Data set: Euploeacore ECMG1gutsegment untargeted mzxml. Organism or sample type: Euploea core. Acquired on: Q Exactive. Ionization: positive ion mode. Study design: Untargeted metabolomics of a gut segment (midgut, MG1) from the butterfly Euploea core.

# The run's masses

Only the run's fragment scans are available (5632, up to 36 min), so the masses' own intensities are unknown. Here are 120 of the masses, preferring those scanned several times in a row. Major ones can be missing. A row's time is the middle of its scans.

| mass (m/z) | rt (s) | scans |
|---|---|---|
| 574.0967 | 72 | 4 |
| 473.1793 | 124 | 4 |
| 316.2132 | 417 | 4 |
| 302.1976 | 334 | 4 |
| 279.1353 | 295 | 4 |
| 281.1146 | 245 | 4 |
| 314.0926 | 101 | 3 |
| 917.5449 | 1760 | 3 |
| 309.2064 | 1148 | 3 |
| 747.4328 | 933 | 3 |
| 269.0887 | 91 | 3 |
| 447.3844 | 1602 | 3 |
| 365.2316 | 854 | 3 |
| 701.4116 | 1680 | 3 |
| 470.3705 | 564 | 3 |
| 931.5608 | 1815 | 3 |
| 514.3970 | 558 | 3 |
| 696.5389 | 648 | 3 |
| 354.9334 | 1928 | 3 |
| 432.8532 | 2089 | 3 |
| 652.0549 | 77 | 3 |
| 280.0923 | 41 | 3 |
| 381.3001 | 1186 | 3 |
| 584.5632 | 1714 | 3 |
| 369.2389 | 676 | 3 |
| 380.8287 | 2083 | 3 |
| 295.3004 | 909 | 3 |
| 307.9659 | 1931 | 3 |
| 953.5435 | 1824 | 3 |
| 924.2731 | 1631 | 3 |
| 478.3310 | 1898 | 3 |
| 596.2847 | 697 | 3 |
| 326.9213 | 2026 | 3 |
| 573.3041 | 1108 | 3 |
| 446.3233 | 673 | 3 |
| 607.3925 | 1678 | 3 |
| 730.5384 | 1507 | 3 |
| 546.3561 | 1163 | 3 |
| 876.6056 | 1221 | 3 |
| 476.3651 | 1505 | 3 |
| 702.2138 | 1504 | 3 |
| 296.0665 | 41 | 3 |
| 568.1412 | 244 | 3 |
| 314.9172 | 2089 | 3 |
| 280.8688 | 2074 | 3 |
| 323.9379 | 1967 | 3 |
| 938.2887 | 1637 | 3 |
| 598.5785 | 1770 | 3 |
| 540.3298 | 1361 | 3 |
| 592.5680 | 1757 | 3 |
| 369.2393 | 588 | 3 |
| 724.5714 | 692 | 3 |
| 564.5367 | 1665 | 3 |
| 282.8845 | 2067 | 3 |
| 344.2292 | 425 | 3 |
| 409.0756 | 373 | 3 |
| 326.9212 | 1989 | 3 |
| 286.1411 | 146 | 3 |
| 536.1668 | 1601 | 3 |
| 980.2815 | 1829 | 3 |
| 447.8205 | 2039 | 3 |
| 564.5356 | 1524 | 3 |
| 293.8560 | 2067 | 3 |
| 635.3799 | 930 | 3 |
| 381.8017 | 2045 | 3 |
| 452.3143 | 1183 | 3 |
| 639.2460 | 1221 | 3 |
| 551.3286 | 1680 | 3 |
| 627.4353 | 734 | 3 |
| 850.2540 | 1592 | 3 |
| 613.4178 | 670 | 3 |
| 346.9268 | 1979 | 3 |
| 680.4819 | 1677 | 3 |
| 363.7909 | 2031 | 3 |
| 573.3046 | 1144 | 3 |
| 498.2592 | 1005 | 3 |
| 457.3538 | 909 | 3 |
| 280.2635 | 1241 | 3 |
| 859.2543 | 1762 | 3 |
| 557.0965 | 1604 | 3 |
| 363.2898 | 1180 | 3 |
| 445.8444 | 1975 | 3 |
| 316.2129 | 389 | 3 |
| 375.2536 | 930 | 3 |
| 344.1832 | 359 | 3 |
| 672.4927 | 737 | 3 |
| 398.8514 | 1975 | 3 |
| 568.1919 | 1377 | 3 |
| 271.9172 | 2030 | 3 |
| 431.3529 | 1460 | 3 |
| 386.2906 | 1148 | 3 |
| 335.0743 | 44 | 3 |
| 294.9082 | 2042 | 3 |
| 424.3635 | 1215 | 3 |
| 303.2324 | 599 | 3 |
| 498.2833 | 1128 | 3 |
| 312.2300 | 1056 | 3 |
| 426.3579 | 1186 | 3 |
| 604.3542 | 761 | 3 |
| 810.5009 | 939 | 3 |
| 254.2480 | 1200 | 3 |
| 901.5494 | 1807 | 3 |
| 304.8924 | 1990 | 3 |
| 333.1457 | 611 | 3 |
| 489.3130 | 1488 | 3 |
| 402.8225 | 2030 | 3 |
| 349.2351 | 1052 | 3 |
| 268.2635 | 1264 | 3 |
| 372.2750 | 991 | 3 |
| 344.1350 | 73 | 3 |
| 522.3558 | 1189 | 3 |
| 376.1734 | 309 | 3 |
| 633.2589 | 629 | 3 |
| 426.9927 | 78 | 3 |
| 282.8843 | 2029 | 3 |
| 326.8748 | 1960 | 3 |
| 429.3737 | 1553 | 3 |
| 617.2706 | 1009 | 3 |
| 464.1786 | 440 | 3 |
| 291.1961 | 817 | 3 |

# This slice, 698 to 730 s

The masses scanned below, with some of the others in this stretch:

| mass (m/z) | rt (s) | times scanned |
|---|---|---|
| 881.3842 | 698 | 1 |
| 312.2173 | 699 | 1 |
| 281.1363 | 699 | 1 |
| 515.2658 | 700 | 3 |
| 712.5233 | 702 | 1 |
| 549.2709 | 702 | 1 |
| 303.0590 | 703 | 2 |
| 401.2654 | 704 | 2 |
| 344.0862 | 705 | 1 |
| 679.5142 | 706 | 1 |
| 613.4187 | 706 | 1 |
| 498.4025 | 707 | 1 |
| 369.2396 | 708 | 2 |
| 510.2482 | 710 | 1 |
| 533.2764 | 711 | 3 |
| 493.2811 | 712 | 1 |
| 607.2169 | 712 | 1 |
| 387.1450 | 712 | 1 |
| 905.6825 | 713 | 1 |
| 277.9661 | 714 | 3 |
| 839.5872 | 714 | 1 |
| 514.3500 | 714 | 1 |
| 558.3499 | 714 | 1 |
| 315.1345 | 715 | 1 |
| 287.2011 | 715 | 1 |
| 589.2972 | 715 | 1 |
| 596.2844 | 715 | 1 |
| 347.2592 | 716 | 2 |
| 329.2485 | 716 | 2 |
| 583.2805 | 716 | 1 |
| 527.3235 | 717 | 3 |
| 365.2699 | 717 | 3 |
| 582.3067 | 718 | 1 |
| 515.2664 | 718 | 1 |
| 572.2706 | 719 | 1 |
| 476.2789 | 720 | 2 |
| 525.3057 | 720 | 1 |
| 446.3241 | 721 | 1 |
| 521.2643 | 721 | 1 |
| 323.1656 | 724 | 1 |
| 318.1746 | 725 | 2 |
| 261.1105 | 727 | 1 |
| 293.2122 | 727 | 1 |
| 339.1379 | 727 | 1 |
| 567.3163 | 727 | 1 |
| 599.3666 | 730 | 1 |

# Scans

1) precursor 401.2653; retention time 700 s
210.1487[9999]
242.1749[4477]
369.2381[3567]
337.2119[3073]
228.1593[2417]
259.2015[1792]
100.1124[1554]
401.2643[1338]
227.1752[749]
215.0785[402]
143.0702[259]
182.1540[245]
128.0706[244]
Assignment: Likely formula C20H36N2O6 ([M+H]+, ion C20H37N2O6+). Confidence 0.98. Class: Fatty Acyls.
Peak formulas, by exact mass:
  100.1124 C6H14N+
  210.1487 C12H20NO2+ loss of C8H17NO4
  227.1752 C12H23N2O2+ loss of C8H14O4
  228.1593 C12H22NO3+ loss of C8H15NO3
  242.1749 C13H24NO3+ loss of C7H13NO3
  259.2015 C13H27N2O3+ loss of C7H10O3
  337.2119 C18H29N2O4+
  369.2381 C19H33N2O5+ loss of CH4O
  401.2643 C20H37N2O6+ precursor
Ranked candidates for C20H36N2O6 [M+H]+:
  COC(=O)CCCCC(=O)NCCCCCCNC(=O)CCCCC(=O)OC (24%)
  O=C(O)CCCCCC(=O)NCCCCCCNC(=O)CCCCCC(=O)O (3%)
  something else (73%)

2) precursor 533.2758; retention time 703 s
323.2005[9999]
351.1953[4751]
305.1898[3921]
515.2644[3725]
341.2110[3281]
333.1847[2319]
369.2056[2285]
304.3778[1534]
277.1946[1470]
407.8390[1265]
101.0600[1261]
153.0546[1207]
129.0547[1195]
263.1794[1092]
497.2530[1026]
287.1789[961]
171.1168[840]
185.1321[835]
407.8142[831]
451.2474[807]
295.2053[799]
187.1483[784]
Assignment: [M+H]+ of C29H40O9; a weak lead is calactin, CC1CC(O)C2(O)OC3CC4(C=O)C(CCC5C4CCC4(C)C(C6=CC(=O)OC6)CCC54O)CC3OC2O1 or something close to it. Confidence 0.65.
Peak formulas, by exact mass:
  101.0600 C5H9O2+
  129.0547 C6H9O3+
  153.0546 C8H9O3+
  171.1168 C13H15+
  185.1321 C14H17+
  187.1483 C14H19+
  263.1794 C20H23+
  277.1946 C21H25+
  287.1789 C22H23+
  295.2053 C21H27O+
  305.1898 C22H25O+
  323.2005 C22H27O2+
  341.2110 C22H29O3+ loss of C7H12O6
  351.1953 C23H27O3+ loss of C6H14O6
  369.2056 C23H29O4+ loss of C6H12O5
  451.2474 C28H35O5+
  497.2530 C29H37O7+ loss of 2 H2O
  515.2644 C29H39O8+ loss of H2O
Ranked candidates for C29H40O9 [M+H]+:
  calactin, CC1CC(O)C2(O)OC3CC4(C=O)C(CCC5C4CCC4(C)C(C6=CC(=O)OC6)CCC54O)CC3OC2O1 (14%)
  something else (86%)

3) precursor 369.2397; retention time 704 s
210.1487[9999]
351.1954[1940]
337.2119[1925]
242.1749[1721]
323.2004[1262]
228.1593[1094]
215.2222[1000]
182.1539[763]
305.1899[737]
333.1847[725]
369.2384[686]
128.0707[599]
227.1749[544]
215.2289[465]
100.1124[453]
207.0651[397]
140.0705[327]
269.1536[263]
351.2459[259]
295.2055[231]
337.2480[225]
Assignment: Tentative composition C19H33N2O5+. This scan alone may not settle the call. Confidence 0.89.
Peak formulas, by exact mass:
  100.1124 C6H14N+
  128.0707 C6H10NO2+
  182.1539 C11H20NO+ loss of C8H13NO4
  210.1487 C12H20NO2+ loss of C7H13NO3
  227.1749 C12H23N2O2+ loss of C7H10O3
  228.1593 C12H22NO3+ loss of C7H11NO2
  242.1749 C13H24NO3+ loss of C6H9NO2
  337.2119 C18H29N2O4+ loss of CH4O
  369.2384 C19H33N2O5+ precursor

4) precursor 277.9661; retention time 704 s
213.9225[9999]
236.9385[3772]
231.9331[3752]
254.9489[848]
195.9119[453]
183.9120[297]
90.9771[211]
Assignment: Reads as inorganic or metal-containing ion. Confidence 0.80.

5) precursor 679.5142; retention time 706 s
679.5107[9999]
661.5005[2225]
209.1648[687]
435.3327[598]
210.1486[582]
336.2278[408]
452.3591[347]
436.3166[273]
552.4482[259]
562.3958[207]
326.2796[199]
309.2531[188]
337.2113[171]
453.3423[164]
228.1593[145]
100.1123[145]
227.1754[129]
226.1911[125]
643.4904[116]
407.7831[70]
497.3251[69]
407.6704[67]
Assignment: [M+H]+ of C36H66N6O6; a weak lead is O=C1CCCCC(=O)NCCCCCCNC(=O)CCCCC(=O)NCCCCCCNC(=O)CCCCC(=O)NCCCCCCN1 or something close to it. Confidence 0.50.
Peak formulas, by exact mass:
  100.1123 C6H14N+
  209.1648 C12H21N2O+
  210.1486 C12H20NO2+
  226.1911 C12H24N3O+
  227.1754 C12H23N2O2+
  228.1593 C12H22NO3+
  309.2531 C18H33N2O2+
  326.2796 C18H36N3O2+
  336.2278 C18H30N3O3+
  435.3327 C24H43N4O3+
  436.3166 C24H42N3O4+
  452.3591 C24H46N5O3+
  552.4482 C30H58N5O4+ loss of C6H9NO2
  562.3958 C30H52N5O5+ loss of C6H15NO
  643.4904 C36H63N6O4+ loss of 2 H2O
  661.5005 C36H65N6O5+ loss of H2O
  679.5107 C36H67N6O6+ precursor
Ranked candidates for C36H66N6O6 [M+H]+:
  O=C1CCCCC(=O)NCCCCCCNC(=O)CCCCC(=O)NCCCCCCNC(=O)CCCCC(=O)NCCCCCCN1 (36%)
  something else (64%)

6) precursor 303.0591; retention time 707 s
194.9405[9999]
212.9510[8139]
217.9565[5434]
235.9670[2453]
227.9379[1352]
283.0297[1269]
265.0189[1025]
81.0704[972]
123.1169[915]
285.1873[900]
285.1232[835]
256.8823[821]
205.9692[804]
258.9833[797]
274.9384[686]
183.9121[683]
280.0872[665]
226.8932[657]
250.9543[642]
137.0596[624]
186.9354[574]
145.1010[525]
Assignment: By mass alone: 81.0704 C6H9+.

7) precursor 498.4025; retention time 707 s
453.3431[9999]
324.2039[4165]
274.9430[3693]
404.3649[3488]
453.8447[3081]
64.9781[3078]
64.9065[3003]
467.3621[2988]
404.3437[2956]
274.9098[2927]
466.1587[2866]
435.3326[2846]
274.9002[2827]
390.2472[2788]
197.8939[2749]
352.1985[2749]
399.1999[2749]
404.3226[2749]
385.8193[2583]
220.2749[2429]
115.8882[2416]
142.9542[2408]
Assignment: Mass differences fit CH5N to 467.3621, C2H7N to 453.3431.

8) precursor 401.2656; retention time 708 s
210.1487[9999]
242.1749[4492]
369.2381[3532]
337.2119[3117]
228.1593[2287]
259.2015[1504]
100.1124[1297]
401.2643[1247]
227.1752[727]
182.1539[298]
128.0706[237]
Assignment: Likely formula C20H36N2O6 ([M+H]+, ion C20H37N2O6+). Confidence 0.99. Class: Fatty Acyls.
Peak formulas, by exact mass:
  100.1124 C6H14N+
  210.1487 C12H20NO2+ loss of C8H17NO4
  227.1752 C12H23N2O2+ loss of C8H14O4
  228.1593 C12H22NO3+ loss of C8H15NO3
  242.1749 C13H24NO3+ loss of C7H13NO3
  259.2015 C13H27N2O3+ loss of C7H10O3
  337.2119 C18H29N2O4+
  369.2381 C19H33N2O5+ loss of CH4O
  401.2643 C20H37N2O6+ precursor
Ranked candidates for C20H36N2O6 [M+H]+:
  COC(=O)CCCCC(=O)NCCCCCCNC(=O)CCCCC(=O)OC (24%)
  O=C(O)CCCCCC(=O)NCCCCCCNC(=O)CCCCCC(=O)O (3%)
  something else (73%)

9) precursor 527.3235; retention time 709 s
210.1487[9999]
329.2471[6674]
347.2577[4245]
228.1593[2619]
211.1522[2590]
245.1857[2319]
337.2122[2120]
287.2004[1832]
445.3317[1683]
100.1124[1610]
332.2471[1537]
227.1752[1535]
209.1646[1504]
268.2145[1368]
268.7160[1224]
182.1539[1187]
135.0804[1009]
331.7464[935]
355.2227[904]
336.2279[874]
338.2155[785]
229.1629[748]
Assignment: Tentative composition C28H47O9+. This scan alone may not settle the call. Much of the strong signal is not assigned to this ion.

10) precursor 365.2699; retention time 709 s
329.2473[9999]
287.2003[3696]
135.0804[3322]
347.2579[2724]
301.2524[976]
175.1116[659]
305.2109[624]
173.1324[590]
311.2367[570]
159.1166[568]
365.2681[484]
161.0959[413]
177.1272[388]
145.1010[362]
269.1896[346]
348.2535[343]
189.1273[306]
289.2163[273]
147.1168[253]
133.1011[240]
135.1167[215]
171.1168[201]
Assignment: Likely formula C22H36O4 ([M+H]+, ion C22H37O4+). Confidence 0.77.
Peak formulas, by exact mass:
  135.0804 C9H11O+
  159.1166 C12H15+
  161.0959 C11H13O+
  173.1324 C13H17+ loss of C9H20O4
  175.1116 C12H15O+ loss of C10H22O3
  287.2003 C19H27O2+
  301.2524 C21H33O+ loss of CH2O2 + H2O
  305.2109 C19H29O3+ loss of C3H8O
  311.2367 C22H31O+ loss of 3 H2O
  329.2473 C22H33O2+ loss of 2 H2O
  347.2579 C22H35O3+ loss of H2O
  365.2681 C22H37O4+ precursor

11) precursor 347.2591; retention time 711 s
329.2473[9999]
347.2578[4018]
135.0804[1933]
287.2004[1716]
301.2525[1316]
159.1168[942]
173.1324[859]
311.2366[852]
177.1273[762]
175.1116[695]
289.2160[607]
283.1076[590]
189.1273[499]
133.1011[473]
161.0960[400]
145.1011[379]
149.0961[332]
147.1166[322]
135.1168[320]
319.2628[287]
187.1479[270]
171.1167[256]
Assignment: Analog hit: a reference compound | COC(=O)CCC(C)C1CCC2C3CC(=O)C4CC(O)CCC4(C)C3CCC12C | [M+H]+ | delta -58.0419 | -C3H6O. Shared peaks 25, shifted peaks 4. So [M+H]+ of C22H34O3. Treat the relationship as a lead only.
Peak formulas, by exact mass:
  133.1011 C10H13+
  135.0804 C9H11O+
  135.1168 C10H15+
  145.1011 C11H13+
  147.1166 C11H15+
  149.0961 C10H13O+ loss of C12H22O2
  159.1168 C12H15+ loss of C10H20O3
  171.1167 C13H15+ loss of C9H20O3
  173.1324 C13H17+ loss of C9H18O3
  175.1116 C12H15O+ loss of C10H20O2
  177.1273 C12H17O+ loss of C10H18O2
  187.1479 C14H19+ loss of C8H16O3
  189.1273 C13H17O+ loss of C9H18O2
  347.2578 C22H35O3+ precursor

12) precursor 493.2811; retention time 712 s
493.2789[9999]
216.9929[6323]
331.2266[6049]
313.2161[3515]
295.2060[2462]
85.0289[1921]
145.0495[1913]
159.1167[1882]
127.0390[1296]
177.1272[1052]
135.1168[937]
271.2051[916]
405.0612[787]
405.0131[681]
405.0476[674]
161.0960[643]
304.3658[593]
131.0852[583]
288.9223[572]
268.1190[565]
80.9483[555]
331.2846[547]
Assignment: Tentative composition C27H41O8+. Confidence 0.57.
Peak formulas, by exact mass:
  85.0289 C4H5O2+
  127.0390 C6H7O3+
  131.0852 C10H11+
  135.1168 C10H15+
  145.0495 C6H9O4+
  159.1167 C12H15+
  161.0960 C11H13O+
  177.1272 C12H17O+
  271.2051 C19H27O+
  295.2060 C21H27O+ loss of C6H14O7
  313.2161 C21H29O2+ loss of C6H12O6
  331.2266 C21H31O3+ loss of C6H10O5
  493.2789 C27H41O8+ precursor

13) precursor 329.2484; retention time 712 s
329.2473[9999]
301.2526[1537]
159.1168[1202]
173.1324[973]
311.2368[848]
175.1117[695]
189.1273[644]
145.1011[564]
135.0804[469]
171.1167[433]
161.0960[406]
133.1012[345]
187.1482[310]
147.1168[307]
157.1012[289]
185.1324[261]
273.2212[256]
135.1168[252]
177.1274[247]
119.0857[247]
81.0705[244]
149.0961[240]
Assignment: Elutes with scan 11, and together they fit one molecule, C22H34O3, as [M+H]+ there and [M+H-H2O]+ here. The ion is then C22H33O2+.
Peak formulas, by exact mass:
  81.0705 C6H9+
  119.0857 C9H11+
  133.1012 C10H13+ loss of C12H20O2
  135.0804 C9H11O+ loss of C13H22O
  135.1168 C10H15+ loss of C12H18O2
  145.1011 C11H13+ loss of C11H20O2
  147.1168 C11H15+ loss of C11H18O2
  149.0961 C10H13O+ loss of C12H20O
  157.1012 C12H13+ loss of C10H20O2
  159.1168 C12H15+ loss of C10H18O2
  161.0960 C11H13O+ loss of C11H20O
  171.1167 C13H15+ loss of C9H18O2
  173.1324 C13H17+ loss of C9H16O2
  175.1117 C12H15O+ loss of C10H18O
  177.1274 C12H17O+ loss of C10H16O
  185.1324 C14H17+ loss of C8H16O2
  187.1482 C14H19+ loss of C8H14O2
  189.1273 C13H17O+ loss of C9H16O
  273.2212 C19H29O+ loss of C3H4O
  301.2526 C21H33O+ loss of CO
  311.2368 C22H31O+ loss of H2O
  329.2473 C22H33O2+ precursor

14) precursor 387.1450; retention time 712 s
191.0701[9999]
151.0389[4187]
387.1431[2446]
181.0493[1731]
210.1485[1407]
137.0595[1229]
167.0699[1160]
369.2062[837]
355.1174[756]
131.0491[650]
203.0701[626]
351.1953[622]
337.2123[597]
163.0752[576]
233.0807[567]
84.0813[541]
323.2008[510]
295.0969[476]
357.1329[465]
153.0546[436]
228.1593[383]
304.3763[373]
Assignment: The ion is C21H23O7+. Confidence 1.00.
Peak formulas, by exact mass:
  131.0491 C9H7O+
  137.0595 C8H9O2+
  151.0389 C8H7O3+
  153.0546 C8H9O3+
  163.0752 C10H11O2+
  167.0699 C9H11O3+
  181.0493 C9H9O4+
  191.0701 C11H11O3+ loss of C10H12O4
  203.0701 C12H11O3+ loss of C9H12O4
  233.0807 C13H13O4+ loss of C8H10O3
  295.0969 C18H15O4+ loss of C3H8O3
  355.1174 C20H19O6+ loss of CH4O
  357.1329 C20H21O6+ loss of CH2O
  387.1431 C21H23O7+ precursor

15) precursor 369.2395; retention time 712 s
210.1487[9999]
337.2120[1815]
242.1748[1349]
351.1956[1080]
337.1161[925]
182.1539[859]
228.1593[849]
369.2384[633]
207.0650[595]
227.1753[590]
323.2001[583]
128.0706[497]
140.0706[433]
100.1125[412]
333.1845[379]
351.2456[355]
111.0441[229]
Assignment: The ion is C19H33N2O5+. Confidence 0.99.
Peak formulas, by exact mass:
  100.1125 C6H14N+
  128.0706 C6H10NO2+
  140.0706 C7H10NO2+
  182.1539 C11H20NO+ loss of C8H13NO4
  210.1487 C12H20NO2+ loss of C7H13NO3
  227.1753 C12H23N2O2+ loss of C7H10O3
  228.1593 C12H22NO3+ loss of C7H11NO2
  242.1748 C13H24NO3+ loss of C6H9NO2
  337.2120 C18H29N2O4+ loss of CH4O
  369.2384 C19H33N2O5+ precursor

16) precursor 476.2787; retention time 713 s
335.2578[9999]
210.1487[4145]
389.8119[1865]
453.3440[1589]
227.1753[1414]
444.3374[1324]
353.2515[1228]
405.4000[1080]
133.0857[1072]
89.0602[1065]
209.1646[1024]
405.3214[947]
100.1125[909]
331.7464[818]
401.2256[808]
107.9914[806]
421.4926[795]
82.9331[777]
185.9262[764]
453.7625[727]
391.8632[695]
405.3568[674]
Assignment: [M+H]+ of LPE 18:3, C23H42NO7P (rule-based lipid annotation).
Peak formulas, by exact mass:
  89.0602 C4H9O2+
  100.1125 C6H14N+
  133.0857 C6H13O3+
  210.1487 C12H20NO2+
  335.2578 C21H35O3+ loss of C2H8NO4P

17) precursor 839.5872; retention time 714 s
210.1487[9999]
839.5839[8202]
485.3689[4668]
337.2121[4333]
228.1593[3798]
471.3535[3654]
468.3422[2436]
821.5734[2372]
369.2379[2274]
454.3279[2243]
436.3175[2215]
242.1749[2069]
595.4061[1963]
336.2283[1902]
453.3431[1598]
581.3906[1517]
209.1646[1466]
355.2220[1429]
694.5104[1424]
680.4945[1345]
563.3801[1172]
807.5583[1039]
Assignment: Mass differences fit CH4O to 807.5583.

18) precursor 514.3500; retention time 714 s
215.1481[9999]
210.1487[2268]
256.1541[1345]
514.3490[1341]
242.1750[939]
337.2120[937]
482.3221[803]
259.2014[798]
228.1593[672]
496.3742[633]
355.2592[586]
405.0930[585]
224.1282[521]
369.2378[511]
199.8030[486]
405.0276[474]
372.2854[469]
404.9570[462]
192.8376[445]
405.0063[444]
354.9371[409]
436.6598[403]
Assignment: Tentative composition C26H48N3O7+. Much of the strong signal is not assigned to this ion.

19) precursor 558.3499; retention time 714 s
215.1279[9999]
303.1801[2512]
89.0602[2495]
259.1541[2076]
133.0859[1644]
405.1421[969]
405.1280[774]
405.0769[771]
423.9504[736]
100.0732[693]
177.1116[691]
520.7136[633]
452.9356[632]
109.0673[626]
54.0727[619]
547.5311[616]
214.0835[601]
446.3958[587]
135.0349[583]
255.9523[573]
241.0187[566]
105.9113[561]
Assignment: By mass alone: 89.0602 C4H9O2+. Commonly read as 89.0602 (polyethylene glycol unit), though other structures fit. Ranked ion formulas (unconfirmed): C25H52NO12+ 0.38.

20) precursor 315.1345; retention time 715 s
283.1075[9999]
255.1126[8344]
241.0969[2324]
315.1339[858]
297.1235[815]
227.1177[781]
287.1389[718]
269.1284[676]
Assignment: The ion is C17H19N2O4+. Confidence 1.00.
Peak formulas, by exact mass:
  227.1177 C14H15N2O+ loss of C3H4O3
  241.0969 C14H13N2O2+ loss of C3H6O2
  255.1126 C15H15N2O2+ loss of C2H4O2
  269.1284 C16H17N2O2+ loss of CH2O2
  283.1075 C16H15N2O3+ loss of CH4O
  287.1389 C16H19N2O3+ loss of CO
  297.1235 C17H17N2O3+ loss of H2O
  315.1339 C17H19N2O4+ precursor

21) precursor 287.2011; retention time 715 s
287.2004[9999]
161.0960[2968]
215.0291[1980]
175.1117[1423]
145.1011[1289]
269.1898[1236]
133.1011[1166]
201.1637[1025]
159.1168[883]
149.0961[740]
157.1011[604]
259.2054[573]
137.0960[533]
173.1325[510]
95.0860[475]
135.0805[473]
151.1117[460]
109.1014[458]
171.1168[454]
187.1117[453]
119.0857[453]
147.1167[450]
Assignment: The ion is C19H27O2+. Confidence 1.00.
Peak formulas, by exact mass:
  95.0860 C7H11+ loss of C12H16O2
  109.1014 C8H13+ loss of C11H14O2
  119.0857 C9H11+ loss of C10H16O2
  133.1011 C10H13+ loss of C9H14O2
  135.0805 C9H11O+ loss of C10H16O
  137.0960 C9H13O+ loss of C10H14O
  145.1011 C11H13+ loss of C8H14O2
  147.1167 C11H15+ loss of C8H12O2
  149.0961 C10H13O+ loss of C9H14O
  151.1117 C10H15O+ loss of C9H12O
  157.1011 C12H13+ loss of C7H14O2
  159.1168 C12H15+ loss of C7H12O2
  161.0960 C11H13O+ loss of C8H14O
  171.1168 C13H15+ loss of C6H12O2
  173.1325 C13H17+ loss of C6H10O2
  175.1117 C12H15O+ loss of C7H12O
  187.1117 C13H15O+ loss of C6H12O
  201.1637 C15H21+ loss of C4H6O2
  259.2054 C18H27O+ loss of CO
  269.1898 C19H25O+ loss of H2O
  287.2004 C19H27O2+ precursor

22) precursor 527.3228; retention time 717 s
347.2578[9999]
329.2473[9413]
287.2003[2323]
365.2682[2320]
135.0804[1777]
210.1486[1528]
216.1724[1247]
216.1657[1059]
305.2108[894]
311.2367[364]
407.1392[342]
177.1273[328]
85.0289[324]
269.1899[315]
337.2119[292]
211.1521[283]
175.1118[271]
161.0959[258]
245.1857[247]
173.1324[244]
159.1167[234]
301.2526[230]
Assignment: Likely formula C28H46O9 ([M+H]+, ion C28H47O9+). Confidence 0.79.
Peak formulas, by exact mass:
  135.0804 C9H11O+
  287.2003 C19H27O2+
  305.2108 C19H29O3+
  329.2473 C22H33O2+ loss of C6H14O7
  347.2578 C22H35O3+ loss of C6H12O6
  365.2682 C22H37O4+ loss of C6H10O5

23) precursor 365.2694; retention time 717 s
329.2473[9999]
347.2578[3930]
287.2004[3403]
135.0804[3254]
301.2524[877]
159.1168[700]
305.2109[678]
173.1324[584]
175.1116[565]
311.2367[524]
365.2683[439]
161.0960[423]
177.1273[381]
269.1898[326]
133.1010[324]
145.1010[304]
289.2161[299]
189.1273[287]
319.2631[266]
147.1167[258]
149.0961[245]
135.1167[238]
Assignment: The ion is C22H37O4+. Confidence 1.00.
Peak formulas, by exact mass:
  135.0804 C9H11O+
  159.1168 C12H15+
  161.0960 C11H13O+
  173.1324 C13H17+ loss of C9H20O4
  175.1116 C12H15O+ loss of C10H22O3
  287.2004 C19H27O2+
  301.2524 C21H33O+ loss of CH2O2 + H2O
  305.2109 C19H29O3+ loss of C3H8O
  311.2367 C22H31O+ loss of 3 H2O
  329.2473 C22H33O2+ loss of 2 H2O
  347.2578 C22H35O3+ loss of H2O
  365.2683 C22H37O4+ precursor

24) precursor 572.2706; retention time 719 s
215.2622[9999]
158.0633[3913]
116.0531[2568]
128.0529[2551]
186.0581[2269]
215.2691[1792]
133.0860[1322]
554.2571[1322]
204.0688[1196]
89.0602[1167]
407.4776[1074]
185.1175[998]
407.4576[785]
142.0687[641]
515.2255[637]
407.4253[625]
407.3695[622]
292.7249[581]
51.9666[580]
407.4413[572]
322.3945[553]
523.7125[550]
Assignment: By mass alone: 89.0602 C4H9O2+.

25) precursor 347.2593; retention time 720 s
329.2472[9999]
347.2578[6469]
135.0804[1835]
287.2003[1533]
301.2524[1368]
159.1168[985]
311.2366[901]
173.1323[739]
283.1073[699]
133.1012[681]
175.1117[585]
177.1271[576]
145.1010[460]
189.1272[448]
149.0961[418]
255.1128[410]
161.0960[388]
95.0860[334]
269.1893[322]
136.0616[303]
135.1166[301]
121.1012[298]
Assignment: The ion is C22H35O3+. Confidence 1.00.
Peak formulas, by exact mass:
  133.1012 C10H13+
  135.0804 C9H11O+
  145.1010 C11H13+
  149.0961 C10H13O+ loss of C12H22O2
  159.1168 C12H15+ loss of C10H20O3
  173.1323 C13H17+ loss of C9H18O3
  175.1117 C12H15O+ loss of C10H20O2
  177.1271 C12H17O+ loss of C10H18O2
  189.1272 C13H17O+ loss of C9H18O2
  287.2003 C19H27O2+ loss of C3H8O
  301.2524 C21H33O+ loss of CH2O2
  311.2366 C22H31O+ loss of 2 H2O
  329.2472 C22H33O2+ loss of H2O
  347.2578 C22H35O3+ precursor

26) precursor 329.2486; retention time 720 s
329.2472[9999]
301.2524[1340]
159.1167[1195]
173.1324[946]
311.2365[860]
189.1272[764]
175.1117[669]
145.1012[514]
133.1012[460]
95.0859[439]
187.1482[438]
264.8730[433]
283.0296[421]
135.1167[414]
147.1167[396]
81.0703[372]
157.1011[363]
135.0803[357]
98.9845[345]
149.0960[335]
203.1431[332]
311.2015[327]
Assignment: Elutes with scan 11, and the two masses fit one molecule, C22H34O3, as [M+H]+ there and [M+H-H2O]+ here. The ion is then C22H33O2+.
Peak formulas, by exact mass:
  81.0703 C6H9+
  95.0859 C7H11+
  133.1012 C10H13+ loss of C12H20O2
  135.0803 C9H11O+ loss of C13H22O
  135.1167 C10H15+ loss of C12H18O2
  145.1012 C11H13+ loss of C11H20O2
  147.1167 C11H15+ loss of C11H18O2
  149.0960 C10H13O+ loss of C12H20O
  157.1011 C12H13+ loss of C10H20O2
  159.1167 C12H15+ loss of C10H18O2
  173.1324 C13H17+ loss of C9H16O2
  175.1117 C12H15O+ loss of C10H18O
  187.1482 C14H19+ loss of C8H14O2
  189.1272 C13H17O+ loss of C9H16O
  203.1431 C14H19O+ loss of C8H14O
  301.2524 C21H33O+ loss of CO
  311.2365 C22H31O+ loss of H2O
  329.2472 C22H33O2+ precursor

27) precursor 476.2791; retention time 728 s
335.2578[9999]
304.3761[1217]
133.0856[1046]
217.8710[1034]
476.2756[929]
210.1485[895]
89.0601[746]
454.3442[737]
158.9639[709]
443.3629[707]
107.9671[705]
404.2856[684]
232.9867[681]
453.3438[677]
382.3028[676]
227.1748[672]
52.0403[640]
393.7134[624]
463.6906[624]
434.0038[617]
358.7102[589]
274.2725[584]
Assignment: LPE 18:3, C23H42NO7P, [M+H]+; lysophosphatidylethanolamine by its class-specific fragments.
Peak formulas, by exact mass:
  89.0601 C4H9O2+
  133.0856 C6H13O3+
  210.1485 C12H20NO2+
  335.2578 C21H35O3+ loss of C2H8NO4P
  476.2756 C23H43NO7P+ precursor

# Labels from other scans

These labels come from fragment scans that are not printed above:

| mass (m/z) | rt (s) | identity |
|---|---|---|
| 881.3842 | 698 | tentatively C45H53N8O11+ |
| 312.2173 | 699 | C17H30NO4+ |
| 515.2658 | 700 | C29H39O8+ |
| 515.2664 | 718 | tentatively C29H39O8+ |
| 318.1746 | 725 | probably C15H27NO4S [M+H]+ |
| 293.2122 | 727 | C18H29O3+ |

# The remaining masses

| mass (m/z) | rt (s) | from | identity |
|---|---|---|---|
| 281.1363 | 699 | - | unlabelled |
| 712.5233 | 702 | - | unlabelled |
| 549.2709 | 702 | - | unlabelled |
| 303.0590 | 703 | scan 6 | unlabelled |
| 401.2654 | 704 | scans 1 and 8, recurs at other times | probably C20H36N2O6 [M+H]+ (perhaps background, or a peak's tail) |
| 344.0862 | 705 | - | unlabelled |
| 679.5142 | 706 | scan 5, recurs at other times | tentatively O=C1CCCCC(=O)NCCCCCCNC(=O)CCCCC(=O)NCCCCCCNC(=O)CCCCC(=O)NCCCCCCN1 or an isomer, C36H66N6O6 [M+H]+, usually a lab contaminant (perhaps background, or a peak's tail) |
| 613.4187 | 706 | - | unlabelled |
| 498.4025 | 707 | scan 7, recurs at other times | unlabelled (perhaps background, or a peak's tail) |
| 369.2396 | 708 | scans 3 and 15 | tentatively C19H33N2O5+ |
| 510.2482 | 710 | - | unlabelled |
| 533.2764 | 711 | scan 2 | tentatively calactin or an isomer, C29H40O9 [M+H]+ |
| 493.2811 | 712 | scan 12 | tentatively C27H41O8+ |
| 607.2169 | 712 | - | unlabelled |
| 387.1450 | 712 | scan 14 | C21H23O7+ |
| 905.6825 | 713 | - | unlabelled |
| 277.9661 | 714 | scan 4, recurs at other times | probably an inorganic or metal-containing ion (perhaps background, or a peak's tail) |
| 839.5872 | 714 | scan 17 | unlabelled |
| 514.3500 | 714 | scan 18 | tentatively C26H48N3O7+ (the spectrum may be mixed) |
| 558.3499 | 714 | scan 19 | unlabelled |
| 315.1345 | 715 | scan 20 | C17H19N2O4+ |
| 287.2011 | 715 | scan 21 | C19H27O2+ |
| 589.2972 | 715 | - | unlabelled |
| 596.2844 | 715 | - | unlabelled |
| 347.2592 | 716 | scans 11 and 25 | probably C22H34O3 [M+H]+ |
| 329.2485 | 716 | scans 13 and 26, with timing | probably [M+H-H2O]+ of the molecule that gives 347.2592 (C22H34O3) |
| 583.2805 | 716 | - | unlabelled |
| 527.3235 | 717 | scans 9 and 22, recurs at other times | probably C28H46O9 [M+H]+ (perhaps background, or a peak's tail) |
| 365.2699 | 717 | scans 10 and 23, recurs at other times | probably C22H36O4 [M+H]+ (perhaps background, or a peak's tail) |
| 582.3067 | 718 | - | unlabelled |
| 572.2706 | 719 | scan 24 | unlabelled |
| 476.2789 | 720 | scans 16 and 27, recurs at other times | LPE 18:3, C23H42NO7P [M+H]+ (perhaps background, or a peak's tail) |
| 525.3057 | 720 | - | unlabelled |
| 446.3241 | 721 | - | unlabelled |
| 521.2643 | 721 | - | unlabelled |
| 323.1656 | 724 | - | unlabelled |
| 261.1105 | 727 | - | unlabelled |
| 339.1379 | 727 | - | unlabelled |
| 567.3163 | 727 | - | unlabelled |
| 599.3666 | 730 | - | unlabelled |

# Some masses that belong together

- At 716 s, 2 masses probably come from one molecule, C22H34O3: 347.2592 [M+H]+ and 329.2485 [M+H-H2O]+.